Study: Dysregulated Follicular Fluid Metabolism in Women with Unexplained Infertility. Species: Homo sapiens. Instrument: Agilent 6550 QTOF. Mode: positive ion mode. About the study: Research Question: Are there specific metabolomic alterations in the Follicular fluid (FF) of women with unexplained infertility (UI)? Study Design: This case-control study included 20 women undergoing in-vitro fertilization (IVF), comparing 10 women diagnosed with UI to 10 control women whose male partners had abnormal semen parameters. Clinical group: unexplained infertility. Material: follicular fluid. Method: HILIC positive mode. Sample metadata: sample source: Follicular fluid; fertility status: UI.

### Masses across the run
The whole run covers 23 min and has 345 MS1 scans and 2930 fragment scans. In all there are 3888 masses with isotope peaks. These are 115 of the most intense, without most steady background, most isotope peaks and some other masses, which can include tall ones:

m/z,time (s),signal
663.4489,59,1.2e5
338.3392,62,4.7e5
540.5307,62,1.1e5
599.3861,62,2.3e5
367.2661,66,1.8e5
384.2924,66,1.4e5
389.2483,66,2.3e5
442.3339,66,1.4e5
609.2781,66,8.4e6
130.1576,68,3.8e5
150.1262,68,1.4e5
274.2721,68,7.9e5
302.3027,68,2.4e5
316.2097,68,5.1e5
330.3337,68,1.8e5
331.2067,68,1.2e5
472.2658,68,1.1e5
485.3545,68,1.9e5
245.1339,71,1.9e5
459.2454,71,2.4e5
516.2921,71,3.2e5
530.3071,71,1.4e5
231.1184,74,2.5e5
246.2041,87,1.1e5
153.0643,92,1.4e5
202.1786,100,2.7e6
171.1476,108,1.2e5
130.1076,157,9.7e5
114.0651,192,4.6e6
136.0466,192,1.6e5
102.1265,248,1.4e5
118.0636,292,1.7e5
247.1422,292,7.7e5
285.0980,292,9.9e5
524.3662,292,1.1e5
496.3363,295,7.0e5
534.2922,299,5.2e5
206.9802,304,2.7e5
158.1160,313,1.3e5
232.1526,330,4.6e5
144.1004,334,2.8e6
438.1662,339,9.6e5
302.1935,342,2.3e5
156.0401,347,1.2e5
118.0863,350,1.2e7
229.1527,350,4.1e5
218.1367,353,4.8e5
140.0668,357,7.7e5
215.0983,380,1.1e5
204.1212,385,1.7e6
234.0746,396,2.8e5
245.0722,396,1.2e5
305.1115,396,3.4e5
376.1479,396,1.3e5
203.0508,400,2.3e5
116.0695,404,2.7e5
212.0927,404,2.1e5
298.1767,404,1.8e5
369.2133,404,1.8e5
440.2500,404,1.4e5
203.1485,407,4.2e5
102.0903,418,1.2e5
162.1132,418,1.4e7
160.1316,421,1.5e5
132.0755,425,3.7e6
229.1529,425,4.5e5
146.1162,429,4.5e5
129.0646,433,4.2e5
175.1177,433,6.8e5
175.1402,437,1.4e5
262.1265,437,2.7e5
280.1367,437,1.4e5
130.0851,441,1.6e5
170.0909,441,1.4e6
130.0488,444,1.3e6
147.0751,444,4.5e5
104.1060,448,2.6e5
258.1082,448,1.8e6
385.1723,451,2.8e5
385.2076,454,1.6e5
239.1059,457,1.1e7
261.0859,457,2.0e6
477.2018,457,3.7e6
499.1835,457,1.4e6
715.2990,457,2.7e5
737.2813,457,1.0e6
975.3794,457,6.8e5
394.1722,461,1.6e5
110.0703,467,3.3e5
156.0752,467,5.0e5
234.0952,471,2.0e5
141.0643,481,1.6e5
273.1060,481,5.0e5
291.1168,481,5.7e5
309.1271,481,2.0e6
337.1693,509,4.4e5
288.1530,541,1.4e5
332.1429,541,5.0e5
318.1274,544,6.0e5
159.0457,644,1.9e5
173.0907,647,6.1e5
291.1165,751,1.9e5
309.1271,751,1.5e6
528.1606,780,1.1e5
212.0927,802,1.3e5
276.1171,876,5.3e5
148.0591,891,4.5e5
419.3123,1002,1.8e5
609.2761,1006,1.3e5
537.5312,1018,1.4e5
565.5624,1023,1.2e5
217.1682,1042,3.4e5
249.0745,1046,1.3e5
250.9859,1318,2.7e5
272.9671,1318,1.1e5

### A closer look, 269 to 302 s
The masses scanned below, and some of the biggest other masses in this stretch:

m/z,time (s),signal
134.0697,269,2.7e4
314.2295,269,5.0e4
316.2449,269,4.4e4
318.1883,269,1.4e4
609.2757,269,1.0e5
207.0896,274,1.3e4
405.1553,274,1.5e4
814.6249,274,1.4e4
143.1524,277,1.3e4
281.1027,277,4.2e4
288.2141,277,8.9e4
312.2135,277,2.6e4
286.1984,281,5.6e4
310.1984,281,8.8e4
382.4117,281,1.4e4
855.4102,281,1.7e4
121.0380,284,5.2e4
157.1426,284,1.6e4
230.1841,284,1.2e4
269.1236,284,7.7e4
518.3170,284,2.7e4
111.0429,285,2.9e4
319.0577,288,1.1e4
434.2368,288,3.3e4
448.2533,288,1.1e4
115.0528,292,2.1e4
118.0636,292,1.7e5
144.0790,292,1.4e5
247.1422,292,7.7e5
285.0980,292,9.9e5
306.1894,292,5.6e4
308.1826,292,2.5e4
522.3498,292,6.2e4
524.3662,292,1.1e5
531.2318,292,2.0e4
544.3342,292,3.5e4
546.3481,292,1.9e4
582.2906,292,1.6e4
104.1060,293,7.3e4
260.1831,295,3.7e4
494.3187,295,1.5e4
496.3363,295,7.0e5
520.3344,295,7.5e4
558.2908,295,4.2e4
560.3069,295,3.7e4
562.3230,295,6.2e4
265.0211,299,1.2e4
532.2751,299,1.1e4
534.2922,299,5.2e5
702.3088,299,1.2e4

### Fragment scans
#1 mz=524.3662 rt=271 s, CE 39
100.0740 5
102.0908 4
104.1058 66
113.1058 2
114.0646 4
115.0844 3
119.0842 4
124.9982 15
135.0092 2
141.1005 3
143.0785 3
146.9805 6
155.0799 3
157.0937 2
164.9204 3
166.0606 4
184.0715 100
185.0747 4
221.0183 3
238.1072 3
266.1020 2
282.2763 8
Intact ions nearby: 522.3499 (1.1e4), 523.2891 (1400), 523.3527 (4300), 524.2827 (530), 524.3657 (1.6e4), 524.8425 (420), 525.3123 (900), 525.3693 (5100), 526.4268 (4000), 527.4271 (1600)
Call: The ion is C26H55NO7P+. Confidence 1.00. Class: Glycerophospholipids.
Peaks:
- 100.0740 C5H10NO+
- 102.0908 C5H12NO+
- 104.1058 C5H14NO+
- 124.9982 C2H6O4P+
- 166.0606 C5H13NO3P+
- 184.0715 C5H15NO4P+
- 282.2763 C18H36NO+

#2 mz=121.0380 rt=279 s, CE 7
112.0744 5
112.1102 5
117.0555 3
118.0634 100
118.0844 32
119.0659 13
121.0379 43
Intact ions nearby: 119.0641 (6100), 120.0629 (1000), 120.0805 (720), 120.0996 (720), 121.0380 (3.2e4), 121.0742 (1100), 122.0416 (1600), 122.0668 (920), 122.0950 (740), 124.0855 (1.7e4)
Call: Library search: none. No confident formula.

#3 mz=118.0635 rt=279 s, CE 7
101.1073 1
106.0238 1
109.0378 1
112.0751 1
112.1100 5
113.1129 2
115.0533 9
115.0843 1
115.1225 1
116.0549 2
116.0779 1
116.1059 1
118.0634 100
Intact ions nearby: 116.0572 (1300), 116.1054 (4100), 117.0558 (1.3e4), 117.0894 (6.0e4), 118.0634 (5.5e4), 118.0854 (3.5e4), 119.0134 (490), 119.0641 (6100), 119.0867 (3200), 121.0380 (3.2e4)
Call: Ion formula probably C8H8N+. May be an in-source fragment.

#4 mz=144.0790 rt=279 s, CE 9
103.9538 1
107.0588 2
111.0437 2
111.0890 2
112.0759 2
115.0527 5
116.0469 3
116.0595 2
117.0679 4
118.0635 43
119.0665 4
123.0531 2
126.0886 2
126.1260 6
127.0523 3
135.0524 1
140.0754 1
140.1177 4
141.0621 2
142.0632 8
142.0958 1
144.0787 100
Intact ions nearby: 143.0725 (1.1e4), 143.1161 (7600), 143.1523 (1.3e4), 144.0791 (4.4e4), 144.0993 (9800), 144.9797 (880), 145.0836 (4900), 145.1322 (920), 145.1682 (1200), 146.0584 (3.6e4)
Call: Ion formula probably C10H10N+. Confidence 0.77.
Peaks:
- 115.0527 C9H7+
- 118.0635 C8H8N+
- 127.0523 C10H7+
- 144.0787 precursor

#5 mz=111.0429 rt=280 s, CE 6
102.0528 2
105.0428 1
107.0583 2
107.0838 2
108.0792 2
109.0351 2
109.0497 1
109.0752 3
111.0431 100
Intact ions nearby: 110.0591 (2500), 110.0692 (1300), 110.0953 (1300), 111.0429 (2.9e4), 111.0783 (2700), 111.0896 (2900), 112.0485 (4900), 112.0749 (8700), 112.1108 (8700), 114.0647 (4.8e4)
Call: The ion is C6H7O2+. May be an in-source fragment.

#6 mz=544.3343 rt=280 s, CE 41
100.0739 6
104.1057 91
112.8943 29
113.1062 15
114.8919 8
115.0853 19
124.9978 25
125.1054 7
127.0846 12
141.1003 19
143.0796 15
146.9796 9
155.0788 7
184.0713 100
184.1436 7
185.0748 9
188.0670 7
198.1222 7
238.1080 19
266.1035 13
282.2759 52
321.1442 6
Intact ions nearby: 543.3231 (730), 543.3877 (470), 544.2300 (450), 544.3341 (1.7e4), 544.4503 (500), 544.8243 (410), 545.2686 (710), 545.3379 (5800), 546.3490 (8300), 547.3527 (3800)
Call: The ion is C28H51NO7P+. Confidence 0.96. Class: Glycerophospholipids.
Peaks:
- 100.0739 C5H10NO+
- 104.1057 C5H14NO+
- 184.0713 C5H15NO4P+
- 188.0670 C4H15NO5P+
- 266.1035 C14H19O3P+•
- 282.2759 C18H36NO+
- 321.1442 C14H26O6P+

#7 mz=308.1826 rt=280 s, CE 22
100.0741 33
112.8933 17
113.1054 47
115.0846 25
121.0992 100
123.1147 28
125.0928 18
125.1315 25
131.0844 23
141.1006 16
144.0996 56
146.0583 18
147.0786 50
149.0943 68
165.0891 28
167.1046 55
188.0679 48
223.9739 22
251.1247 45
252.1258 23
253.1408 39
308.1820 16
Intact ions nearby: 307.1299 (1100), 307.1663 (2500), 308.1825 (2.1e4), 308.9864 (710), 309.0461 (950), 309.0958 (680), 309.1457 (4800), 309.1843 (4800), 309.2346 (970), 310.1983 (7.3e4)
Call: Ion formula probably C17H26NO4+. Confidence 0.60.
Peaks:
- 100.0741 C5H10NO+
- 121.0992 C9H13+
- 125.1315 C9H17+
- 131.0844 C10H11+
- 146.0583 C9H8NO+
- 147.0786 C10H11O+
- 149.0943 C10H13O+
- 165.0891 C10H13O2+
- 167.1046 C10H15O2+
- 251.1247 C14H19O4+
- 253.1408 C14H21O4+
- 308.1820 precursor

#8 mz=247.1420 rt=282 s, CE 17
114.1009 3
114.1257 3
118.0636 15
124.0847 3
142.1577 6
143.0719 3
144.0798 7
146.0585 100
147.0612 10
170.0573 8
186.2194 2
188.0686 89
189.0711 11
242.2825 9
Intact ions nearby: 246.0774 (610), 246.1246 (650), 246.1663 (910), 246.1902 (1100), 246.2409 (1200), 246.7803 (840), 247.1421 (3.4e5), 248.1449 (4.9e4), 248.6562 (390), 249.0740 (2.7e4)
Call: The ion is C14H19N2O2+. Confidence 1.00. Class: Carboxylic acids and derivatives.
Peaks:
- 118.0636 C8H8N+
- 144.0798 C10H10N+
- 146.0585 C9H8NO+
- 188.0686 C11H10NO2+

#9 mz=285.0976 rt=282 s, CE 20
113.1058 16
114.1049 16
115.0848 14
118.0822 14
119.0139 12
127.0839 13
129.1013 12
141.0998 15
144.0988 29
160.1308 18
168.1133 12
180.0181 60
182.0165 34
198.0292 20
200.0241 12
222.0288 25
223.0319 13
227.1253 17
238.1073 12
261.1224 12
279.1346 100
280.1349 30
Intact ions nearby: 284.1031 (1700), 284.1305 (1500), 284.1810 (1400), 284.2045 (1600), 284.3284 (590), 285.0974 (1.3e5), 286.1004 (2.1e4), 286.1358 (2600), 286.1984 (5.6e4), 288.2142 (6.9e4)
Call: Comes out with scan 8, and the two masses fit one molecule, C14H18N2O2, as [M+H]+ there and [M+K]+ here. So this ion is probably C14H18KN2O2+.

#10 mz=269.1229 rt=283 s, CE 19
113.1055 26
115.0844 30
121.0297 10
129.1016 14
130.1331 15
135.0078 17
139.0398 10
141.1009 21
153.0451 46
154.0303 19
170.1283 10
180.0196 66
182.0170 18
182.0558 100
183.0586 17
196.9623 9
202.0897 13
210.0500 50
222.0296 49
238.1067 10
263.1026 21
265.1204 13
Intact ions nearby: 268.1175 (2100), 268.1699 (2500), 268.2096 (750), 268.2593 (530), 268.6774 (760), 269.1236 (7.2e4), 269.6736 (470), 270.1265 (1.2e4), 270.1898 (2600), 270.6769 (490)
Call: The ion is C14H18N2NaO2+. This ion alone may not settle the call.

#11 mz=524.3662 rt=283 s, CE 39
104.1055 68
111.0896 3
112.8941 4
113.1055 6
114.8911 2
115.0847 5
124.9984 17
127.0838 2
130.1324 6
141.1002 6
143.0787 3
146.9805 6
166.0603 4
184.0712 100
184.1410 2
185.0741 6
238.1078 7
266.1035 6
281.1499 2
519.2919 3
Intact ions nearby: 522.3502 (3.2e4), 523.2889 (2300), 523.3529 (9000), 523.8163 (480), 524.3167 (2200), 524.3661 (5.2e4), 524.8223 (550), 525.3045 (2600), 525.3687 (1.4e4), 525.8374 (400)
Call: The ion is C26H55NO7P+. Confidence 1.00. Class: Glycerophospholipids.
Peaks:
- 104.1055 C5H14NO+
- 124.9984 C2H6O4P+
- 184.0712 C5H15NO4P+

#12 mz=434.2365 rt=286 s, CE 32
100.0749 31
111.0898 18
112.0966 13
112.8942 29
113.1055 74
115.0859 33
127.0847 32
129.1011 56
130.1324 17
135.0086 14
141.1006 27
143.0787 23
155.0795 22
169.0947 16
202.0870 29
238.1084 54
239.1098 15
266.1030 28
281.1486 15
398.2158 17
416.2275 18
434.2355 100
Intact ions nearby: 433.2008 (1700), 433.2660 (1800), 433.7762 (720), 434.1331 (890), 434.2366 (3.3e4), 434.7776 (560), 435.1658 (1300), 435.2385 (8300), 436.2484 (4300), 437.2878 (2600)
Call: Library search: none. No confident formula. Precursor loses 2 H2O to 398.2158. Small ions: 130.1324 C6H16N3+, 115.0859 C5H11N2O+, 113.1055 C6H13N2+, 111.0898 C6H11N2+.

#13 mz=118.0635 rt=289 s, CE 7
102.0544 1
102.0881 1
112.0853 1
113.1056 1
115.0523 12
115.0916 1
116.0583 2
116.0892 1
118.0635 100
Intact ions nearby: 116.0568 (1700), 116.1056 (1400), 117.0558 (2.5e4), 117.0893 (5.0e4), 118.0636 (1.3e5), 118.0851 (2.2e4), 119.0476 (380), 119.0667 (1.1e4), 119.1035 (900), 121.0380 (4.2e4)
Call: Comes out with scan 4, whose fragments include this mass, so it may be a piece broken off in the ion source. Going by this scan only: The ion is C8H8N+. May be an in-source fragment.

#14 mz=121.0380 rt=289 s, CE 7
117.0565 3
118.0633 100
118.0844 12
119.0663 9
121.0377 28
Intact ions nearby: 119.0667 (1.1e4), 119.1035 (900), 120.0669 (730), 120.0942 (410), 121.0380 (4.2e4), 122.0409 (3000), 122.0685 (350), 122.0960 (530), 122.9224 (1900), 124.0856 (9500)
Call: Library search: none. No confident formula.

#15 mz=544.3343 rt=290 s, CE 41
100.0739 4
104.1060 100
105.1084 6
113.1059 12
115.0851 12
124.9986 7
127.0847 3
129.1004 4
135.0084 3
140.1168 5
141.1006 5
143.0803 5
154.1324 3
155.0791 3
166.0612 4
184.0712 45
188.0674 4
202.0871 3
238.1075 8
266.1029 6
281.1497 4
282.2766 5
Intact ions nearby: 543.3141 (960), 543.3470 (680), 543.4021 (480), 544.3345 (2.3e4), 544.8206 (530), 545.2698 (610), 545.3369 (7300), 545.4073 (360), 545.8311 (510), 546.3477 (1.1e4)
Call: Likely the lipid LPC 18:1 (C26H52NO7P, [M+Na]+). This ion alone may not settle the call. Confidence 0.85.
Peaks:
- 104.1060 C5H14NO+
- 282.2766 C18H36NO+

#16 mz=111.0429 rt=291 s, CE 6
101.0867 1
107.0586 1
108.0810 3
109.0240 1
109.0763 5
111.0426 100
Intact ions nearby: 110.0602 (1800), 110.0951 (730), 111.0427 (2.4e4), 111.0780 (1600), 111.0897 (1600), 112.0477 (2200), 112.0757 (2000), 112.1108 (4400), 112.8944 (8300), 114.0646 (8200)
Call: Ion formula probably C6H7O2+. May be an in-source fragment.

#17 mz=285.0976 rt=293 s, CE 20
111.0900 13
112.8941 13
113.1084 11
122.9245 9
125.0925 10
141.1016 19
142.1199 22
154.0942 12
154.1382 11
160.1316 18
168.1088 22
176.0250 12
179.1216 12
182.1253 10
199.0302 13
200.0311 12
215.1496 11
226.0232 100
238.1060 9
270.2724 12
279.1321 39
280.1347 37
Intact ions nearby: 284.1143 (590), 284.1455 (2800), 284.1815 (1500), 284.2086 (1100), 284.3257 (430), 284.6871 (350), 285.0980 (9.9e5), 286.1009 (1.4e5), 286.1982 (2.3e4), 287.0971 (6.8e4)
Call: Appears at about the same time as scan 8, and together they fit one molecule, C14H18N2O2, as [M+H]+ there and [M+K]+ here. So this ion is probably C14H18KN2O2+.

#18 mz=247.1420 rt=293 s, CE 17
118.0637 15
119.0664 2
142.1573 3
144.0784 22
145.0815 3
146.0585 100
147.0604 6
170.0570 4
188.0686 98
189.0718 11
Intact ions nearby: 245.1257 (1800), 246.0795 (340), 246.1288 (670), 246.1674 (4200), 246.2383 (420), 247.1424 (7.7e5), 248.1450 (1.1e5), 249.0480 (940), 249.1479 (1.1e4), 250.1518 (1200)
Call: The ion is C14H19N2O2+. Confidence 0.98. Class: Carboxylic acids and derivatives. This scan alone may not settle the call.
Peaks:
- 118.0637 C8H8N+
- 146.0585 C9H8NO+
- 188.0686 C11H10NO2+

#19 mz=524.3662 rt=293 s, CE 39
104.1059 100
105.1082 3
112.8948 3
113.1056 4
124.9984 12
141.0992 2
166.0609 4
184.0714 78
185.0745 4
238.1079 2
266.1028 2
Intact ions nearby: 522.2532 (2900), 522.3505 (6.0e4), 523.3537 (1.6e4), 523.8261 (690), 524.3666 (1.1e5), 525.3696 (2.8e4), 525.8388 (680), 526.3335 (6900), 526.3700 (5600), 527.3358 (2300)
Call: LPC 18:0, C26H54NO7P, [M+H]+; lysophosphatidylcholine by its class-specific fragments.
Peaks:
- 104.1059 C5H14NO+
- 124.9984 C2H6O4P+
- 184.0714 C5H15NO4P+

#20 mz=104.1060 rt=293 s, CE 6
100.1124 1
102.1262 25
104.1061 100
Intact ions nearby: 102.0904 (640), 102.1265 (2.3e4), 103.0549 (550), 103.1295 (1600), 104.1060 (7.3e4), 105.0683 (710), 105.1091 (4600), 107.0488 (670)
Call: The ion is C5H14NO+. May be an in-source fragment.

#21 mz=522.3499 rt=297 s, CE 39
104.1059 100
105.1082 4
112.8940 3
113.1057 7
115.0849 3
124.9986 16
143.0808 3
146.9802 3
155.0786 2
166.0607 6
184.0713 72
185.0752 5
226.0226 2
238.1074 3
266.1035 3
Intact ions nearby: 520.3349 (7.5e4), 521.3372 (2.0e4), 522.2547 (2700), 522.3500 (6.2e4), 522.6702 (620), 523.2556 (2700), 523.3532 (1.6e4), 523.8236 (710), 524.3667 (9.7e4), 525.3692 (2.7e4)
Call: Elutes with scan 15, and the two masses fit one molecule, C26H52NO7P, as [M+Na]+ there and [M+H]+ here. So this ion is probably C26H53NO7P+.
Peaks:
- 104.1059 C5H14NO+
- 124.9986 C2H6O4P+
- 166.0607 C5H13NO3P+
- 184.0713 C5H15NO4P+

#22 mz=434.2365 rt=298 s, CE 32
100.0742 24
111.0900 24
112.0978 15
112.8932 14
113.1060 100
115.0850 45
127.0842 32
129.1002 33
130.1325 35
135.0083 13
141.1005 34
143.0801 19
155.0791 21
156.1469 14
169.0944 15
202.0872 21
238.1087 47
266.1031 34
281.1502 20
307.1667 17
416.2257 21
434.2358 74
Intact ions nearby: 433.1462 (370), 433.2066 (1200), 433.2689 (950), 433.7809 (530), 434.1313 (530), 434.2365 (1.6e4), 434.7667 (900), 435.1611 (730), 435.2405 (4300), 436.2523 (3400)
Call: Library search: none. No confident formula. Precursor loses H2O to 416.2257. Small ions: 143.0801 C6H11N2O2+, 130.1325 C6H16N3+, 115.0850 C5H11N2O+, 113.1060 C6H13N2+, 111.0900 C6H11N2+.

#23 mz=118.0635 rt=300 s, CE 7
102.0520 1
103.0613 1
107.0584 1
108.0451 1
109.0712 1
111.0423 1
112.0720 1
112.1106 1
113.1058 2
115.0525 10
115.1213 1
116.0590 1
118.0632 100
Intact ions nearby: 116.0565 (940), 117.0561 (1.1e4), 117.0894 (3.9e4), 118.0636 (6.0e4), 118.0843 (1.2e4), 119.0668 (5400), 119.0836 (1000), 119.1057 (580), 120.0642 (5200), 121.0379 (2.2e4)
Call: This mass peaks at the same time as that of scan 4, which has this ion among its fragments, so it may be a piece broken off in the ion source. Without that clue: Ion formula probably C8H8N+. May be an in-source fragment.

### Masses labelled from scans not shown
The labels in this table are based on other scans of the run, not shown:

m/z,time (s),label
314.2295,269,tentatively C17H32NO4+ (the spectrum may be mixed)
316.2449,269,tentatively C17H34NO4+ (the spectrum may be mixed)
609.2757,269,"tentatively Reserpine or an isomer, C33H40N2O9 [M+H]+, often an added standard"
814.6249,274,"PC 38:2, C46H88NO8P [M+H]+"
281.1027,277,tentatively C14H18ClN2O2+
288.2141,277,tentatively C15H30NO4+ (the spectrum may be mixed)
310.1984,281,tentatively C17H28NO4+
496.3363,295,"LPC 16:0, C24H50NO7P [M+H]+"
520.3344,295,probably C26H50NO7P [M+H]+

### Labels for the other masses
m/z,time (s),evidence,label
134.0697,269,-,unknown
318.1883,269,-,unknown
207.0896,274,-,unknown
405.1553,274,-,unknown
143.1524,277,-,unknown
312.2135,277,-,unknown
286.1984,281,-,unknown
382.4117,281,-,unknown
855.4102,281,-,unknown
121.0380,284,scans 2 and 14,unknown
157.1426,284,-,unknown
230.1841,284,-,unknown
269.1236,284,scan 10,probably C14H18N2NaO2+
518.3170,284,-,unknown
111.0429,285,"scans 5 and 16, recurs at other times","probably C6H7O2+ (perhaps background, or a peak's tail)"
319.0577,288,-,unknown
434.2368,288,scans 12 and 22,unknown
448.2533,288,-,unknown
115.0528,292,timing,probably an in-source fragment of the molecule that gives 144.0790 (tentatively C10H10N+)
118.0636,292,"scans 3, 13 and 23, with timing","C8H8N+, probably an in-source fragment of the molecule that gives 144.0790 (tentatively C10H10N+)"
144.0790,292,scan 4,tentatively C10H10N+
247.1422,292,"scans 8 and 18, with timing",probably [M+H]+ of the molecule that gives 285.0980 (C14H18N2O2)
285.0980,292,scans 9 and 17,"probably C14H18KN2O2+ (the spectrum may be mixed), which with 247.1422 and 531.2318 fits [M+K]+ of C14H18N2O2"
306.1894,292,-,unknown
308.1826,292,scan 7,tentatively C17H26NO4+
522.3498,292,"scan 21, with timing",probably [M+H]+ of the molecule that gives 544.3342 (likely LPC 18:1)
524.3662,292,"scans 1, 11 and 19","LPC 18:0, C26H54NO7P [M+H]+"
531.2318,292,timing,probably [2M+K]+ of the molecule that gives 285.0980 (C14H18N2O2)
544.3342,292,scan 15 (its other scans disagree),"likely LPC 18:1, C26H52NO7P [M+Na]+"
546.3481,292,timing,probably [M+Na]+ of the molecule that gives 524.3662 (LPC 18:0)
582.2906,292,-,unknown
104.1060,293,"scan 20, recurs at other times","probably C5H14NO+ (perhaps background, or a peak's tail)"
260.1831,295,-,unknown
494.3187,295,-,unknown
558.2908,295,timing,probably [M+K]+ of the molecule that gives 520.3344 (C26H50NO7P)
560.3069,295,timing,probably [M+K]+ of the molecule that gives 544.3342 (likely LPC 18:1)
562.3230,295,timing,probably [M+K]+ of the molecule that gives 524.3662 (LPC 18:0)
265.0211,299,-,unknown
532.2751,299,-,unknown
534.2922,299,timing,probably [M+K]+ of the molecule that gives 496.3363 (LPC 16:0)
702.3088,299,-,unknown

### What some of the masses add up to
- At 292 s, 3 masses probably come from one molecule, LPC 18:0 (C26H54NO7P): 524.3662 [M+H]+, 546.3481 [M+Na]+ and 562.3230 [M+K]+.
- At 292 s, 3 masses probably come from one molecule, likely LPC 18:1 (C26H52NO7P): 544.3342 [M+Na]+, 522.3498 [M+H]+ and 560.3069 [M+K]+.
- At 292 s, 3 masses probably come from one molecule, C14H18N2O2: 285.0980 [M+K]+, 247.1422 [M+H]+ and 531.2318 [2M+K]+.
- At 295 s, 2 masses probably come from one molecule, LPC 16:0 (C24H50NO7P): 496.3363 [M+H]+ and 534.2922 [M+K]+.
- At 295 s, 2 masses probably come from one molecule, C26H50NO7P: 520.3344 [M+H]+ and 558.2908 [M+K]+.